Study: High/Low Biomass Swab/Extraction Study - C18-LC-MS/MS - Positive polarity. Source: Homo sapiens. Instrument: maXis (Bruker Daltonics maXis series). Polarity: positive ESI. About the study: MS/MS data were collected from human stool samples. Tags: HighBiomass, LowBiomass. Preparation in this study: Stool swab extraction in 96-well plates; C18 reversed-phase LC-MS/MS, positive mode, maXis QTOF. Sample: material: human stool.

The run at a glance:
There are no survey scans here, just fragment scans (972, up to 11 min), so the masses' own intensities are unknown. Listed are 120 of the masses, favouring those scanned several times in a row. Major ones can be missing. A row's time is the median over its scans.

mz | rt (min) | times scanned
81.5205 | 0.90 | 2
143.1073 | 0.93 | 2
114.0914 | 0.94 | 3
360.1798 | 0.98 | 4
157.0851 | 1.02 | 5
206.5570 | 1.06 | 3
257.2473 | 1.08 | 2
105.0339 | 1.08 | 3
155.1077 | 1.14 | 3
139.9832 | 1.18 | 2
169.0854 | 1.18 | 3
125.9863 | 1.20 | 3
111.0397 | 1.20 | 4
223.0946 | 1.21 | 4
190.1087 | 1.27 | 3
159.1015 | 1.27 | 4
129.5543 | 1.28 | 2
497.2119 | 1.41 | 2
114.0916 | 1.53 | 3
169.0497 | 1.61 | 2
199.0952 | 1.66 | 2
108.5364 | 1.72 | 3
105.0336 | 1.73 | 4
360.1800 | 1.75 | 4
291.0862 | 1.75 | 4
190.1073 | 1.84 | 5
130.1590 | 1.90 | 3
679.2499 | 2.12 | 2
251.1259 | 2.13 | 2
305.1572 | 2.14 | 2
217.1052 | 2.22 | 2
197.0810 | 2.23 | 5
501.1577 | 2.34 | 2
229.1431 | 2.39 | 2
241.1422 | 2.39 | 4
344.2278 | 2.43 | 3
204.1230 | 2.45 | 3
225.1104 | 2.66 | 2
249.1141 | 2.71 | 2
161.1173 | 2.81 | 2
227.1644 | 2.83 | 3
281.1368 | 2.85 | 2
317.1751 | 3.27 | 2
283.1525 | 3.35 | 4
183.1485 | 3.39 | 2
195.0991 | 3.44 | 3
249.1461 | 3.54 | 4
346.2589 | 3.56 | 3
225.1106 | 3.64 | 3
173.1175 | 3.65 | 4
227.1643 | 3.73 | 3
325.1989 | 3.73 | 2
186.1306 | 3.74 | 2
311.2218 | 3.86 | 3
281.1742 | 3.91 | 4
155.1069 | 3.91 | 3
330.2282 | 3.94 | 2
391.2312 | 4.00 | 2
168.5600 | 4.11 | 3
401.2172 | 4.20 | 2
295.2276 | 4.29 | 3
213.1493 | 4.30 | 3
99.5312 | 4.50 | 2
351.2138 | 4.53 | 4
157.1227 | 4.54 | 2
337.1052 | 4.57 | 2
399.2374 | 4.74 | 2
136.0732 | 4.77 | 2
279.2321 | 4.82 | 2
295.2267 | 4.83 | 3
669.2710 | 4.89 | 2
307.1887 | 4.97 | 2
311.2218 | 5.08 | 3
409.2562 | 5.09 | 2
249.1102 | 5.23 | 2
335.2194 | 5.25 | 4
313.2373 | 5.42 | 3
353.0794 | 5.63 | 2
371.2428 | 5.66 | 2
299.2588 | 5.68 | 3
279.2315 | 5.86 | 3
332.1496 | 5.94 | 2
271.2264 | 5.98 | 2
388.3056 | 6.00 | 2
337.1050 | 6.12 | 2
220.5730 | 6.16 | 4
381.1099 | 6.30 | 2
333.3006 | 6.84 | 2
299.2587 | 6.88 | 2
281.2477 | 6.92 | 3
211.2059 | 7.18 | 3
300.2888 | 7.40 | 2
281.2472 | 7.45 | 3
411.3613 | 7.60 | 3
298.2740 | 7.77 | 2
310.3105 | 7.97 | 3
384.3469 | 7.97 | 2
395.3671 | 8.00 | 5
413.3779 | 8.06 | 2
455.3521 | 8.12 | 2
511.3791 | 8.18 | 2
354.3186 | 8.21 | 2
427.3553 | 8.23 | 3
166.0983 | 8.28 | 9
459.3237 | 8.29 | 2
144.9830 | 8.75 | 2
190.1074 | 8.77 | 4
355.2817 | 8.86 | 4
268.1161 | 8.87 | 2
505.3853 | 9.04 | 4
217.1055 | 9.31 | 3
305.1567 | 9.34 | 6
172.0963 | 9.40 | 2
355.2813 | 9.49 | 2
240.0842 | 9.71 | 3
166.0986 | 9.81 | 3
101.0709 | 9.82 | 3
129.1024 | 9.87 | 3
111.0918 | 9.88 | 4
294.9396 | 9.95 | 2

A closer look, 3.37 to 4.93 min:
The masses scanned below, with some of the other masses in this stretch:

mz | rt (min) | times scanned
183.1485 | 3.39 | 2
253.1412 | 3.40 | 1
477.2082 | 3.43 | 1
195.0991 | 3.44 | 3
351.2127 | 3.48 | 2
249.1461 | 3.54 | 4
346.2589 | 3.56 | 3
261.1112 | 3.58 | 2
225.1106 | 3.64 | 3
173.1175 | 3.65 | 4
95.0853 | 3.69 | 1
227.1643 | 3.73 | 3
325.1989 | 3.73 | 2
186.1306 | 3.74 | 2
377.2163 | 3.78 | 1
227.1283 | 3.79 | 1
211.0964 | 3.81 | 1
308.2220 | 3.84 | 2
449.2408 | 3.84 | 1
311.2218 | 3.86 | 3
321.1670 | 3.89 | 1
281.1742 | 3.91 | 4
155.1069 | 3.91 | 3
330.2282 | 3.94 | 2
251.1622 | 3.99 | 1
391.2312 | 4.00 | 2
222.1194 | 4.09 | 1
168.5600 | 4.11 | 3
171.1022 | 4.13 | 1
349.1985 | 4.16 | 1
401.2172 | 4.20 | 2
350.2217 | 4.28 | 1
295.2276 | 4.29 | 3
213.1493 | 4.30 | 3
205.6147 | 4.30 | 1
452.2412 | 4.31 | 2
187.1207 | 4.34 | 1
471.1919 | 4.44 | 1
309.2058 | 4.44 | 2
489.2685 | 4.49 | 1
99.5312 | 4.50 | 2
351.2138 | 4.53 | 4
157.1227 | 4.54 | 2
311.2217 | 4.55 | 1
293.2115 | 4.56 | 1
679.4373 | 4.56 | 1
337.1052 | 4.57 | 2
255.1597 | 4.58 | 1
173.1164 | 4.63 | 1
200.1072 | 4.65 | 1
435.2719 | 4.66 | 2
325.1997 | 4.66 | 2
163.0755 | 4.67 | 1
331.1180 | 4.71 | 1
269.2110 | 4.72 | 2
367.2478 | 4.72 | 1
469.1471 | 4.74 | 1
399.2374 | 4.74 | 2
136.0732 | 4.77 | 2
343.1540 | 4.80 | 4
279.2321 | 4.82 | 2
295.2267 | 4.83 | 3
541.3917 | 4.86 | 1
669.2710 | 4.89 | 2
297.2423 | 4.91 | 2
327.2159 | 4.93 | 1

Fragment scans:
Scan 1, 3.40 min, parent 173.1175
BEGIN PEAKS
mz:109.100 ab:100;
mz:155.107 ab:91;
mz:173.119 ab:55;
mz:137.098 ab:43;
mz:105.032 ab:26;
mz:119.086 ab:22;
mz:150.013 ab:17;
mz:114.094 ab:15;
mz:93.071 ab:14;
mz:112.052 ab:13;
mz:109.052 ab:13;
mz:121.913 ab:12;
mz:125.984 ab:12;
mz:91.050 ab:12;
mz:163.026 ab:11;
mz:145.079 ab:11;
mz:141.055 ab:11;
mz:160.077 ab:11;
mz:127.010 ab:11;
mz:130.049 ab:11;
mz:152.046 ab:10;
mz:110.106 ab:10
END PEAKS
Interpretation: Likely formula C9H16O3 ([M+H]+, ion C9H17O3+).
Chance of each structure for C9H16O3 [M+H]+: Hexacyclonate, O=C(O)CC1(CO)CCCCC1 (6%); 4-(2-hydroxypropan-2-yl)-6-methyloxan-2-one, CC1CC(C(C)(C)O)CC(=O)O1 (4%); CCCCC1C(=O)OC(C)C1O (4%); 5-(2-hydroxyethyl)-3,3,5-trimethyloxolan-2-one, CC1(CCO)CC(C)(C)C(=O)O1 (3%); not listed (83%)
Assigned peaks: 173.119 C9H17O3+ precursor; 155.107 C9H15O2+ loss of H2O; 119.086 C9H11+ loss of 3 H2O; 109.100 C8H13+ loss of CH2O2 + H2O; 93.071 C7H9+

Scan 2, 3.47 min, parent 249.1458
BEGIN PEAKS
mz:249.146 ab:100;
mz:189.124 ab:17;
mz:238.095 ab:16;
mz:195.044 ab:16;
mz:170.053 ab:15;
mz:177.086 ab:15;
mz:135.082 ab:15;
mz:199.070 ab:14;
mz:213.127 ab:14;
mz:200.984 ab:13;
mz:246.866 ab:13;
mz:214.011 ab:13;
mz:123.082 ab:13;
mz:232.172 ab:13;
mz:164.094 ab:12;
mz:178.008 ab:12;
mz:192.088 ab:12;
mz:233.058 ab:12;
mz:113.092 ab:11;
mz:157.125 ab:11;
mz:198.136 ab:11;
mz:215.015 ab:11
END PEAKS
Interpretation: Ion formula probably C10H21N2O5+. This ion alone may not settle the call.

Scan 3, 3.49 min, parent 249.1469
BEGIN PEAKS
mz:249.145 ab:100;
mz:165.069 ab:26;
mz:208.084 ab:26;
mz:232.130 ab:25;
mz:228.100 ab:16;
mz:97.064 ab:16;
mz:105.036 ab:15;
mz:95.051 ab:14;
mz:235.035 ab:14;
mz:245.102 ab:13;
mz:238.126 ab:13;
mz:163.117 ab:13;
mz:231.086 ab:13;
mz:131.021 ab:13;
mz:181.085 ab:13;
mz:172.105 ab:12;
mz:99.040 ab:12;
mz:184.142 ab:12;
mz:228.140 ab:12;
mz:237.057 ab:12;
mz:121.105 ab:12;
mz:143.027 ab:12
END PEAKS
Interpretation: Ion formula probably C13H22NaO3+. This ion alone may not settle the call. Much of the strong signal is not assigned to this ion.

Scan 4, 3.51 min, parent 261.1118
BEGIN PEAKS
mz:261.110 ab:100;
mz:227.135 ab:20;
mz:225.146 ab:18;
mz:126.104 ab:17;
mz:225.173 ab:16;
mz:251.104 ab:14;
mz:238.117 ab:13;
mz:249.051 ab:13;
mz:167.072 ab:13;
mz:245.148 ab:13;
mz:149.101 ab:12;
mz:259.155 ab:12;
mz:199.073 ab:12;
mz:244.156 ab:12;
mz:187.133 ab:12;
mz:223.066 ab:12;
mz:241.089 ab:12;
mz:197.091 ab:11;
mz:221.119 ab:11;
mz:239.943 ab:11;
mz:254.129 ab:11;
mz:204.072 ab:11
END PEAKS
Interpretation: Ion formula C13H18NaO4+; adduct and structure open. This ion alone may not settle the call. Much of the strong signal is not assigned to this ion.

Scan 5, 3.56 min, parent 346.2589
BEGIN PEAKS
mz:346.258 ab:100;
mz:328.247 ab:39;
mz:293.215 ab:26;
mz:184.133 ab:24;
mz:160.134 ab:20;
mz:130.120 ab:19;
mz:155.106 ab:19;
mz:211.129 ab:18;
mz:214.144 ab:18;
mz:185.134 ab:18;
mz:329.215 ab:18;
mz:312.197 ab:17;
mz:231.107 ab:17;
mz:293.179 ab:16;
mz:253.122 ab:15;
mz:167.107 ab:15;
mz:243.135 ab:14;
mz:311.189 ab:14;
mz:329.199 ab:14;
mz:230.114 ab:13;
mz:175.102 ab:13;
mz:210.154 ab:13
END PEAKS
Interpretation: Ion formula probably C18H36NO5+. A better scan would help confirm this.

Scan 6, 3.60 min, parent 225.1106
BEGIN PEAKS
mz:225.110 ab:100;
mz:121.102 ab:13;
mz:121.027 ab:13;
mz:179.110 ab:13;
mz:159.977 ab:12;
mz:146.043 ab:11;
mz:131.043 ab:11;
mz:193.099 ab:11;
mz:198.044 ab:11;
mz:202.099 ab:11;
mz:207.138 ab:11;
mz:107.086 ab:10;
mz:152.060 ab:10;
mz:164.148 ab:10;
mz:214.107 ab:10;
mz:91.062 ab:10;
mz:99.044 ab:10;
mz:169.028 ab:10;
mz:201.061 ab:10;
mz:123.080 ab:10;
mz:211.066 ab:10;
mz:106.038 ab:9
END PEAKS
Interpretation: Ion formula C10H18NaO4+; adduct and structure open. This ion alone may not settle the call.

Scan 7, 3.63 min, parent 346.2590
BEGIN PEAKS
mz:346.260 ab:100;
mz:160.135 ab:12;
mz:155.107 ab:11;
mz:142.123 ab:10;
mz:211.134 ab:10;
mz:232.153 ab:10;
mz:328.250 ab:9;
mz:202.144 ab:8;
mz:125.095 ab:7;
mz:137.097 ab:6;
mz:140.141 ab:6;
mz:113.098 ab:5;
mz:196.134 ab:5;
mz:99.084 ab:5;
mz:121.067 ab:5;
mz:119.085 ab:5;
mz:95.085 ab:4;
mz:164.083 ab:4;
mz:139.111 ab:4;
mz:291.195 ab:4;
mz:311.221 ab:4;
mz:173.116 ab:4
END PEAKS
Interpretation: Ion formula probably C18H36NO5+.
Assigned peaks: 346.260 C18H36NO5+ precursor; 328.250 C18H34NO4+ loss of H2O; 311.221 C18H31O4+ loss of H2O + NH3; 232.153 C11H22NO4+ loss of C7H14O; 202.144 C10H20NO3+ loss of C8H16O2; 173.116 C9H17O3+ loss of C9H19NO2; 160.135 C8H18NO2+ loss of C10H18O3; 155.107 C9H15O2+ loss of C9H21NO3; 142.123 C8H16NO+; 139.111 C9H15O+; 137.097 C9H13O+; 125.095 C8H13O+; 119.085 C9H11+; 95.085 C7H11+

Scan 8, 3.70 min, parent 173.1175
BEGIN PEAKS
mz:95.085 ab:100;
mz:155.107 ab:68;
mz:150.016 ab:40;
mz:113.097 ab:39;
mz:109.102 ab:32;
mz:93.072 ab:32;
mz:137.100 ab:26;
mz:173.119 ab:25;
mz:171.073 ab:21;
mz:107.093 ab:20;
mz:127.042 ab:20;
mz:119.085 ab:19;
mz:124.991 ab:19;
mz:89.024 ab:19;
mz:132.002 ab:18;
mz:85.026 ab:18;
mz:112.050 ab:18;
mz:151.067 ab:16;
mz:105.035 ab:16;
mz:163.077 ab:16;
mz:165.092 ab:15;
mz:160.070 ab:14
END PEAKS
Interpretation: Likely formula C9H16O3 ([M+H]+, ion C9H17O3+).

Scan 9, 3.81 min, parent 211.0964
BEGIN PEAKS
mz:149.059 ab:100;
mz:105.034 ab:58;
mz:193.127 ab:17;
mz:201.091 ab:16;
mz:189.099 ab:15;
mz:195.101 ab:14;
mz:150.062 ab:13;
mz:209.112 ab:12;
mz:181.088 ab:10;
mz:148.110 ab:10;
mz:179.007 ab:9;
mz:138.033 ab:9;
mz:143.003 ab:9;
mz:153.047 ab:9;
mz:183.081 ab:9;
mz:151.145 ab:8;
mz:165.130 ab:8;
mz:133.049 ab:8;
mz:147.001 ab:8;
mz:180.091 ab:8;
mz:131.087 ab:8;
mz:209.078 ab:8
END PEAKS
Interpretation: Ion formula C11H15O4+; adduct and structure open.
Chance of each structure for C11H14O4 [M+H]+: 2-(2-Hydroxyethoxy)ethyl benzoate, O=C(OCCOCCO)c1ccccc1 (38%); not listed (62%)
Assigned peaks: 181.088 C10H13O3+ loss of CH2O; 149.059 C9H9O2+ loss of C2H6O2; 133.049 C5H9O4+ loss of C6H6; 131.087 C10H11+ loss of CH4O4; 105.034 C7H5O+ loss of C4H10O3

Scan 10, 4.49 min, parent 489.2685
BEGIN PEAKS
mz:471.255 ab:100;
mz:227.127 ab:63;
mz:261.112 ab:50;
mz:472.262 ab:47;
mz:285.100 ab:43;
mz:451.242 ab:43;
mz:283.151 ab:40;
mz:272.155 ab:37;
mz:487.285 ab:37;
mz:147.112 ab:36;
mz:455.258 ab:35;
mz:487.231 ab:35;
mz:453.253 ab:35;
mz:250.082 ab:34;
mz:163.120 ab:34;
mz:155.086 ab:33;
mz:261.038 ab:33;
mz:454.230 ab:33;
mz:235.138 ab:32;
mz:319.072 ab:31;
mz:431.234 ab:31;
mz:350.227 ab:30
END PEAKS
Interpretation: Mass differences fit H2O to 471.255, H2O + NH3 to 454.230. Small ions: 155.086 C12H11+, 147.112 C6H15N2O2+.

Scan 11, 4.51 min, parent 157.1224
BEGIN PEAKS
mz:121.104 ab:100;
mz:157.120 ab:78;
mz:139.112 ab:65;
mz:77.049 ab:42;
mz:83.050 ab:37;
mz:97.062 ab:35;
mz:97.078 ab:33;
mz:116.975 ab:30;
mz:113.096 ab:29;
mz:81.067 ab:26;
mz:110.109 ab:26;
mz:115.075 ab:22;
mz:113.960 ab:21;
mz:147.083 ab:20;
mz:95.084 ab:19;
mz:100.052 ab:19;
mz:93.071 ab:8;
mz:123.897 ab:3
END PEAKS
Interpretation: Mass differences fit H2O to 139.112, C3H6 to 115.075. Small ions: 97.078 C5H9N2+.

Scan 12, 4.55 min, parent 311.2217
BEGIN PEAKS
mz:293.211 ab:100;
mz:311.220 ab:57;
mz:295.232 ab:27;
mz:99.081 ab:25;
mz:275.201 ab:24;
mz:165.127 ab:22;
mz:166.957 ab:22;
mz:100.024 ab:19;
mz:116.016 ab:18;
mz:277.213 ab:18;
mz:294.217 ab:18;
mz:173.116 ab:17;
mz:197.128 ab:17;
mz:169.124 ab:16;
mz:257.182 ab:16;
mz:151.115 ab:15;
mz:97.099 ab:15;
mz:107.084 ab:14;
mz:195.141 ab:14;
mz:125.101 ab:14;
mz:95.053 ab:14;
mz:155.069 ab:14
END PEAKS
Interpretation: Ion formula C18H31O4+; adduct and structure open. Much of the strong signal is not assigned to this ion.

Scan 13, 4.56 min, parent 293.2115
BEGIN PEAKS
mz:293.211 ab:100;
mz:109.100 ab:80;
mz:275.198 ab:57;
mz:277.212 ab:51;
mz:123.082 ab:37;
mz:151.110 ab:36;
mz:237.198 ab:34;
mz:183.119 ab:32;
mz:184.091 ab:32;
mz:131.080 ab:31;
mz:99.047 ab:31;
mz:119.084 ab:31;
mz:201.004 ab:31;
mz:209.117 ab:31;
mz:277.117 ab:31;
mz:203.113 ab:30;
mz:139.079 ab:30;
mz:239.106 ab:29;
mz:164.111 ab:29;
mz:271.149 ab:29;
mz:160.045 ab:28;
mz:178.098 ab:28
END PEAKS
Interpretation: Ion formula probably C18H29O3+. Much of the strong signal is not assigned to this ion.

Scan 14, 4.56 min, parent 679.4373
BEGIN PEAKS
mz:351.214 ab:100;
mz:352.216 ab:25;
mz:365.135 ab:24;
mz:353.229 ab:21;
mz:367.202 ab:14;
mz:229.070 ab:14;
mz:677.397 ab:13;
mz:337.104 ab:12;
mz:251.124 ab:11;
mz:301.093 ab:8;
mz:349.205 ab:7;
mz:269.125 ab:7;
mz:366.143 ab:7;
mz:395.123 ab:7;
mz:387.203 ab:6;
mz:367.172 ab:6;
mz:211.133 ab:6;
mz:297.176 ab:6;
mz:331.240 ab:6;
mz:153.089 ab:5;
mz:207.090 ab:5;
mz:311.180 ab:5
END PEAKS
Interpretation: Ion formula probably C36H64NaO10+. This ion alone may not settle the call.
Assigned peaks: 301.093 C13H17O8+; 269.125 C10H21O8+; 251.124 C12H20NaO4+; 153.089 C7H14NaO2+

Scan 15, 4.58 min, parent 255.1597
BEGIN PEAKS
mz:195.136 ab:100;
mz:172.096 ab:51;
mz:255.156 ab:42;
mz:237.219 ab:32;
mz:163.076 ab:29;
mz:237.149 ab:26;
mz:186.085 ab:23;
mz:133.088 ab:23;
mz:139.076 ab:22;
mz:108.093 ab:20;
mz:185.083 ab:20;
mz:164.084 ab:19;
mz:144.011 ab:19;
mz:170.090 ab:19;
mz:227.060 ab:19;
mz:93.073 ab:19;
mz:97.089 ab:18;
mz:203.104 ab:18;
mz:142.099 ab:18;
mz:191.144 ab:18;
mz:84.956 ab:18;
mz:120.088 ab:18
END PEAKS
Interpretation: Ion formula probably C14H23O4+. Much of the strong signal is not assigned to this ion.

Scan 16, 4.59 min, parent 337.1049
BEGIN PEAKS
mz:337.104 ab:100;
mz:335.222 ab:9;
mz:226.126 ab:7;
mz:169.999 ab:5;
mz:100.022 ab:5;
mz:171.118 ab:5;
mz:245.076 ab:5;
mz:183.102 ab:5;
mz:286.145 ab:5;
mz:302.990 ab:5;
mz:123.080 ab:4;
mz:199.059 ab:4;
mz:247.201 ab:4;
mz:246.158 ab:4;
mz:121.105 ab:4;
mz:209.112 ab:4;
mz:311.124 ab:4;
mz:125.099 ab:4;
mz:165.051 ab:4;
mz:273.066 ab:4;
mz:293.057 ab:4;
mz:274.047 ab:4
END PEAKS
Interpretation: Ion formula probably C18H18NaO5+. This ion alone may not settle the call.

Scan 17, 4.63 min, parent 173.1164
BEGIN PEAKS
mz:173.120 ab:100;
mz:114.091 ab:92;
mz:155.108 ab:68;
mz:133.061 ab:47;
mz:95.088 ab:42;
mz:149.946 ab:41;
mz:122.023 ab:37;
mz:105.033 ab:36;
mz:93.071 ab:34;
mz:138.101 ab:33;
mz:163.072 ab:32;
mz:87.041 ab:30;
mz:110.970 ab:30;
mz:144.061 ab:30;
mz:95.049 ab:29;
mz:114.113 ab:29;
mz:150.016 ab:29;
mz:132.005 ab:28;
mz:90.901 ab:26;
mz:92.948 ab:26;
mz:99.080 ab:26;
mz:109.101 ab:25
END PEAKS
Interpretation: Mass differences fit CH2O2 + H2O to 109.101.

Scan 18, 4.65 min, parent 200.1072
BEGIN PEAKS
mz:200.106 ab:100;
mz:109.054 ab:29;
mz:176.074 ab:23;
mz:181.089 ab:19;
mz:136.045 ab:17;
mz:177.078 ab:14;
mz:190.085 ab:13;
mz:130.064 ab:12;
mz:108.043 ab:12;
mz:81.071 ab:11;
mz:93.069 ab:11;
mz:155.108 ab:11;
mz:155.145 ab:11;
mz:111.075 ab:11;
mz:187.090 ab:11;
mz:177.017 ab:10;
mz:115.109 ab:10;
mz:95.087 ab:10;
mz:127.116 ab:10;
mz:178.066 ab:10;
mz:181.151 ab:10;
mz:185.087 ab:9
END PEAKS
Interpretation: Ion formula probably C13H14NO+.

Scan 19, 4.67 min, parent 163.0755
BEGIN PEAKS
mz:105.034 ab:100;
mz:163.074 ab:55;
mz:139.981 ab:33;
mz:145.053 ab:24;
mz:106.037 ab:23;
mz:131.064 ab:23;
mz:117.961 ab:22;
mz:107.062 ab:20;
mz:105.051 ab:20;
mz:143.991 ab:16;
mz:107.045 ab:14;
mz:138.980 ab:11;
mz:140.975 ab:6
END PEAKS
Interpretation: Likely formula C10H10O2 ([M+H]+, ion C10H11O2+). Much of the strong signal is not assigned to this ion.

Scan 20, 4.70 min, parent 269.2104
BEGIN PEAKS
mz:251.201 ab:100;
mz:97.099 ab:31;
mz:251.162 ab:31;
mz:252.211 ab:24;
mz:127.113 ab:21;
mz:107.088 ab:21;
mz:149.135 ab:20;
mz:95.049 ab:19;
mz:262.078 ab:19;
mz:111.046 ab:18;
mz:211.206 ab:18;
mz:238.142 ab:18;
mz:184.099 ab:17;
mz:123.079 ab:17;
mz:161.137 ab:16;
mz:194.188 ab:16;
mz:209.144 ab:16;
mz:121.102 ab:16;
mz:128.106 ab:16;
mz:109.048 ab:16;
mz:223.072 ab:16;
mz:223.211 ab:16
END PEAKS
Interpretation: Mass differences fit H2O to 251.201. Small ions: 127.113 C8H15O+, 121.102 C9H13+.

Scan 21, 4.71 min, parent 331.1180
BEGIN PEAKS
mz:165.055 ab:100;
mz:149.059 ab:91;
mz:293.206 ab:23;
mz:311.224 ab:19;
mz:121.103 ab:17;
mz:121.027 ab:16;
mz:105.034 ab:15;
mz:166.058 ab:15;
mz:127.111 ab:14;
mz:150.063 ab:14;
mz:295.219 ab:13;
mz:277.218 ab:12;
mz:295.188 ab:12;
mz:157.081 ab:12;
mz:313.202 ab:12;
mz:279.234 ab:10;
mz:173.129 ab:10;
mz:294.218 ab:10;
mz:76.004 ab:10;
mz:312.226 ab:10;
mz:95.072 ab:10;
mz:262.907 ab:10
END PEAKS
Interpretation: Ion formula probably C18H19O6+.
Assigned peaks: 165.055 C9H9O3+ loss of C9H10O3; 149.059 C9H9O2+ loss of C9H10O4; 121.103 C9H13+; 121.027 C7H5O2+; 105.034 C7H5O+

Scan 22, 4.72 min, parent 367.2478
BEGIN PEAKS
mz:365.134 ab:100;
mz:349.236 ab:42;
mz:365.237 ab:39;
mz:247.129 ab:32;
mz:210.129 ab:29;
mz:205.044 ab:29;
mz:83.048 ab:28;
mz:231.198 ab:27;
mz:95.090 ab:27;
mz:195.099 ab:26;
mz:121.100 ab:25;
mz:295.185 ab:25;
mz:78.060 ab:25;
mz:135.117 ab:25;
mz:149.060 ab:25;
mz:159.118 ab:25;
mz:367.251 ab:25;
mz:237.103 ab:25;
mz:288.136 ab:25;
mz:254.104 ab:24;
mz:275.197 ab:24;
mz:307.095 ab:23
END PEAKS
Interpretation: Ion formula probably C21H35O5+. Much of the strong signal is not assigned to this ion.

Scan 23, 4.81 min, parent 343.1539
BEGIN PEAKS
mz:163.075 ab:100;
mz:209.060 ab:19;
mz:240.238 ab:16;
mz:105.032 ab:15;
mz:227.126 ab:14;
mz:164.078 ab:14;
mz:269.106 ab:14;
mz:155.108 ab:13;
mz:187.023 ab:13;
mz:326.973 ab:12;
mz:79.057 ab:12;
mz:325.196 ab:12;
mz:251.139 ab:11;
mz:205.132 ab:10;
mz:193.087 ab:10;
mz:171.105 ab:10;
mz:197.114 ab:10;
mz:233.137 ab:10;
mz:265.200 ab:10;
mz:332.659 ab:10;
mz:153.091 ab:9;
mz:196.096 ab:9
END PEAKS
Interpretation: Likely formula C20H22O5 ([M+H]+, ion C20H23O5+).
Chance of each structure for C20H22O5 [M+H]+: Di(propylene glycol) dibenzoate, CC(COCC(C)OC(=O)c1ccccc1)OC(=O)c1ccccc1 (41%); 2-(2-benzoyloxypropoxy)propyl benzoate, CC(COC(=O)c1ccccc1)OCC(C)OC(=O)c1ccccc1 (3%); not listed (56%)
Assigned peaks: 227.126 C12H19O4+ loss of C8H4O; 209.060 C14H9O2+ loss of C6H14O3; 193.087 C11H13O3+ loss of C9H10O2; 163.075 C10H11O2+ loss of C10H12O3; 155.108 C9H15O2+ loss of C11H8O3; 153.091 C9H13O2+ loss of C11H10O3

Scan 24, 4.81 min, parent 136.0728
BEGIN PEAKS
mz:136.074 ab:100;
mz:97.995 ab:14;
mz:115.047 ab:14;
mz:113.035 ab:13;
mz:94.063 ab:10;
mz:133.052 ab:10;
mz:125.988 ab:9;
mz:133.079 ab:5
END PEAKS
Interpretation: Ion formula probably C6H11NNaO+. A better scan would help confirm this.

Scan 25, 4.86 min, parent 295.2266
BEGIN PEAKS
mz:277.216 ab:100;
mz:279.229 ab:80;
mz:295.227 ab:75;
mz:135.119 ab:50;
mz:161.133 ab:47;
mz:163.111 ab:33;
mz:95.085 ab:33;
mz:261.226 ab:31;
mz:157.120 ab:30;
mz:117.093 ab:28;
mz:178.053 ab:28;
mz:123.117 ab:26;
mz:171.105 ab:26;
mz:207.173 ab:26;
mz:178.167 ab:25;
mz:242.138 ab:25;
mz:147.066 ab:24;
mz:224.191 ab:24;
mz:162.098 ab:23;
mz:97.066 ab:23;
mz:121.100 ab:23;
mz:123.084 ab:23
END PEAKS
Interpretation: Ion formula C18H31O3+; adduct and structure open. Much of the strong signal is not assigned to this ion.

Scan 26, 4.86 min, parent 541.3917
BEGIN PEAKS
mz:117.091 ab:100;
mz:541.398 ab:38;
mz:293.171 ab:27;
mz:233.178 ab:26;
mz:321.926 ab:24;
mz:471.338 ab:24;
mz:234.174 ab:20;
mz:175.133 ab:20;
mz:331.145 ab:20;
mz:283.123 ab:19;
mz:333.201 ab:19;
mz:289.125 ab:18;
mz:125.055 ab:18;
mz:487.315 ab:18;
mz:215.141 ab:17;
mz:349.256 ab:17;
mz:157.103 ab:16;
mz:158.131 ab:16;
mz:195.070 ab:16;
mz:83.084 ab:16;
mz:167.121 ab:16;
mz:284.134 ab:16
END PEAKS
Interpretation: Ion formula probably C27H57O10+. A better scan would help confirm this. Much of the strong signal is not assigned to this ion.

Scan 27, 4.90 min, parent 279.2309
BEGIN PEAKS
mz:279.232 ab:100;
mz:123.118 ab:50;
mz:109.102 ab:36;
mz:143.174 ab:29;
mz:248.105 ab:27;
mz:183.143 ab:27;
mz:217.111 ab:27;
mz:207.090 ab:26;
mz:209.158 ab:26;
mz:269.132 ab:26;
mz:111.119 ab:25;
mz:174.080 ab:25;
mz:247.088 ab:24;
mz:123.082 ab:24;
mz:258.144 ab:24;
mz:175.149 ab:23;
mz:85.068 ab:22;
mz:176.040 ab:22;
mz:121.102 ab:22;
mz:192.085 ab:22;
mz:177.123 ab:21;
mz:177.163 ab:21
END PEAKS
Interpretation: Ion formula probably C18H31O2+. A better scan would help confirm this. Much of the strong signal is not assigned to this ion.

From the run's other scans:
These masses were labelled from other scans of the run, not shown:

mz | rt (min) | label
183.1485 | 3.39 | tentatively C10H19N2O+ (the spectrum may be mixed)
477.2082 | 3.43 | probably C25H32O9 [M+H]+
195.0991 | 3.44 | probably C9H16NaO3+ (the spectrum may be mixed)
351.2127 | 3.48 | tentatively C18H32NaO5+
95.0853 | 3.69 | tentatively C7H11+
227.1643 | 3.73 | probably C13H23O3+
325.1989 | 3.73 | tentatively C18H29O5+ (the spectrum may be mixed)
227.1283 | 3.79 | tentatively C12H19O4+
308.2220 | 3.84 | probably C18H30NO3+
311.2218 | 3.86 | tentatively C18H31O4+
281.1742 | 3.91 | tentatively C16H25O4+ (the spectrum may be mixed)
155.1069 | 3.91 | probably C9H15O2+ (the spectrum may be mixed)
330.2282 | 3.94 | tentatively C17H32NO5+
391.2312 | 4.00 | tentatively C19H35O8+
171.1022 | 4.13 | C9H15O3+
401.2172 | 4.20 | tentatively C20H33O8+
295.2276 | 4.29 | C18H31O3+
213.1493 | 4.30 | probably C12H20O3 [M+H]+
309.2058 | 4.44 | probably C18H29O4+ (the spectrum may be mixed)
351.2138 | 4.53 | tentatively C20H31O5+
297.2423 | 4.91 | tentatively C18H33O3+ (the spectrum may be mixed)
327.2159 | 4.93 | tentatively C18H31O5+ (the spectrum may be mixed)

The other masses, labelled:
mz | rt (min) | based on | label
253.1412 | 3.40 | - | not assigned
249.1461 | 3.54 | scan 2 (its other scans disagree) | tentatively C10H21N2O5+
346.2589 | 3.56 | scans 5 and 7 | tentatively C18H36NO5+
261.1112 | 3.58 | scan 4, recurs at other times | probably C13H18NaO4+ (the spectrum may be mixed) (perhaps background, or a peak's tail)
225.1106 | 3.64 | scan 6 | probably C10H18NaO4+
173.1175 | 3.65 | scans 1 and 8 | probably C9H16O3 [M+H]+
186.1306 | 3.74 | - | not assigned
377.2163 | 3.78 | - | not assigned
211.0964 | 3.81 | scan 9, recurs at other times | C11H15O4+ (perhaps background, or a peak's tail)
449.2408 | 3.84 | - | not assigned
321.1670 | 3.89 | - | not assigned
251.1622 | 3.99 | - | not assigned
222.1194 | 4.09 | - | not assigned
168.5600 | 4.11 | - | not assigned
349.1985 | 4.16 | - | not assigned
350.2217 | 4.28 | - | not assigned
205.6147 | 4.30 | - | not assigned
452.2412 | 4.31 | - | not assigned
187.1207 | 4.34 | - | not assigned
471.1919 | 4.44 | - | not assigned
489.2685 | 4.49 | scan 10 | not assigned
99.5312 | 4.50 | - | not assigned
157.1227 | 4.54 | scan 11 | not assigned
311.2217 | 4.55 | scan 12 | probably C18H31O4+ (the spectrum may be mixed)
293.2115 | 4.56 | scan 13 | tentatively C18H29O3+ (the spectrum may be mixed)
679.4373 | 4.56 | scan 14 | tentatively C36H64NaO10+
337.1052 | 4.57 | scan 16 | tentatively C18H18NaO5+
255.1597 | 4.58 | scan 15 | tentatively C14H23O4+ (the spectrum may be mixed)
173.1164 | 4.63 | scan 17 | not assigned
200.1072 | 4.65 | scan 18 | tentatively C13H14NO+
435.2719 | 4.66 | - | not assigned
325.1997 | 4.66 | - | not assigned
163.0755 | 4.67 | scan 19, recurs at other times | probably C10H10O2 [M+H]+ (the spectrum may be mixed) (perhaps background, or a peak's tail)
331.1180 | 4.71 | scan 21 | tentatively C18H19O6+
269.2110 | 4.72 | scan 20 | not assigned
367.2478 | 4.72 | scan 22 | tentatively C21H35O5+ (the spectrum may be mixed)
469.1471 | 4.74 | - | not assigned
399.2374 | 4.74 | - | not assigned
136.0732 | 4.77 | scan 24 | tentatively C6H11NNaO+
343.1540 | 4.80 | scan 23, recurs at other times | probably C20H22O5 [M+H]+ (perhaps background, or a peak's tail)
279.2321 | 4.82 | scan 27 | tentatively C18H31O2+ (the spectrum may be mixed)
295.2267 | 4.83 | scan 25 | probably C18H31O3+ (the spectrum may be mixed)
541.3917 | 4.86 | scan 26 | tentatively C27H57O10+ (the spectrum may be mixed)
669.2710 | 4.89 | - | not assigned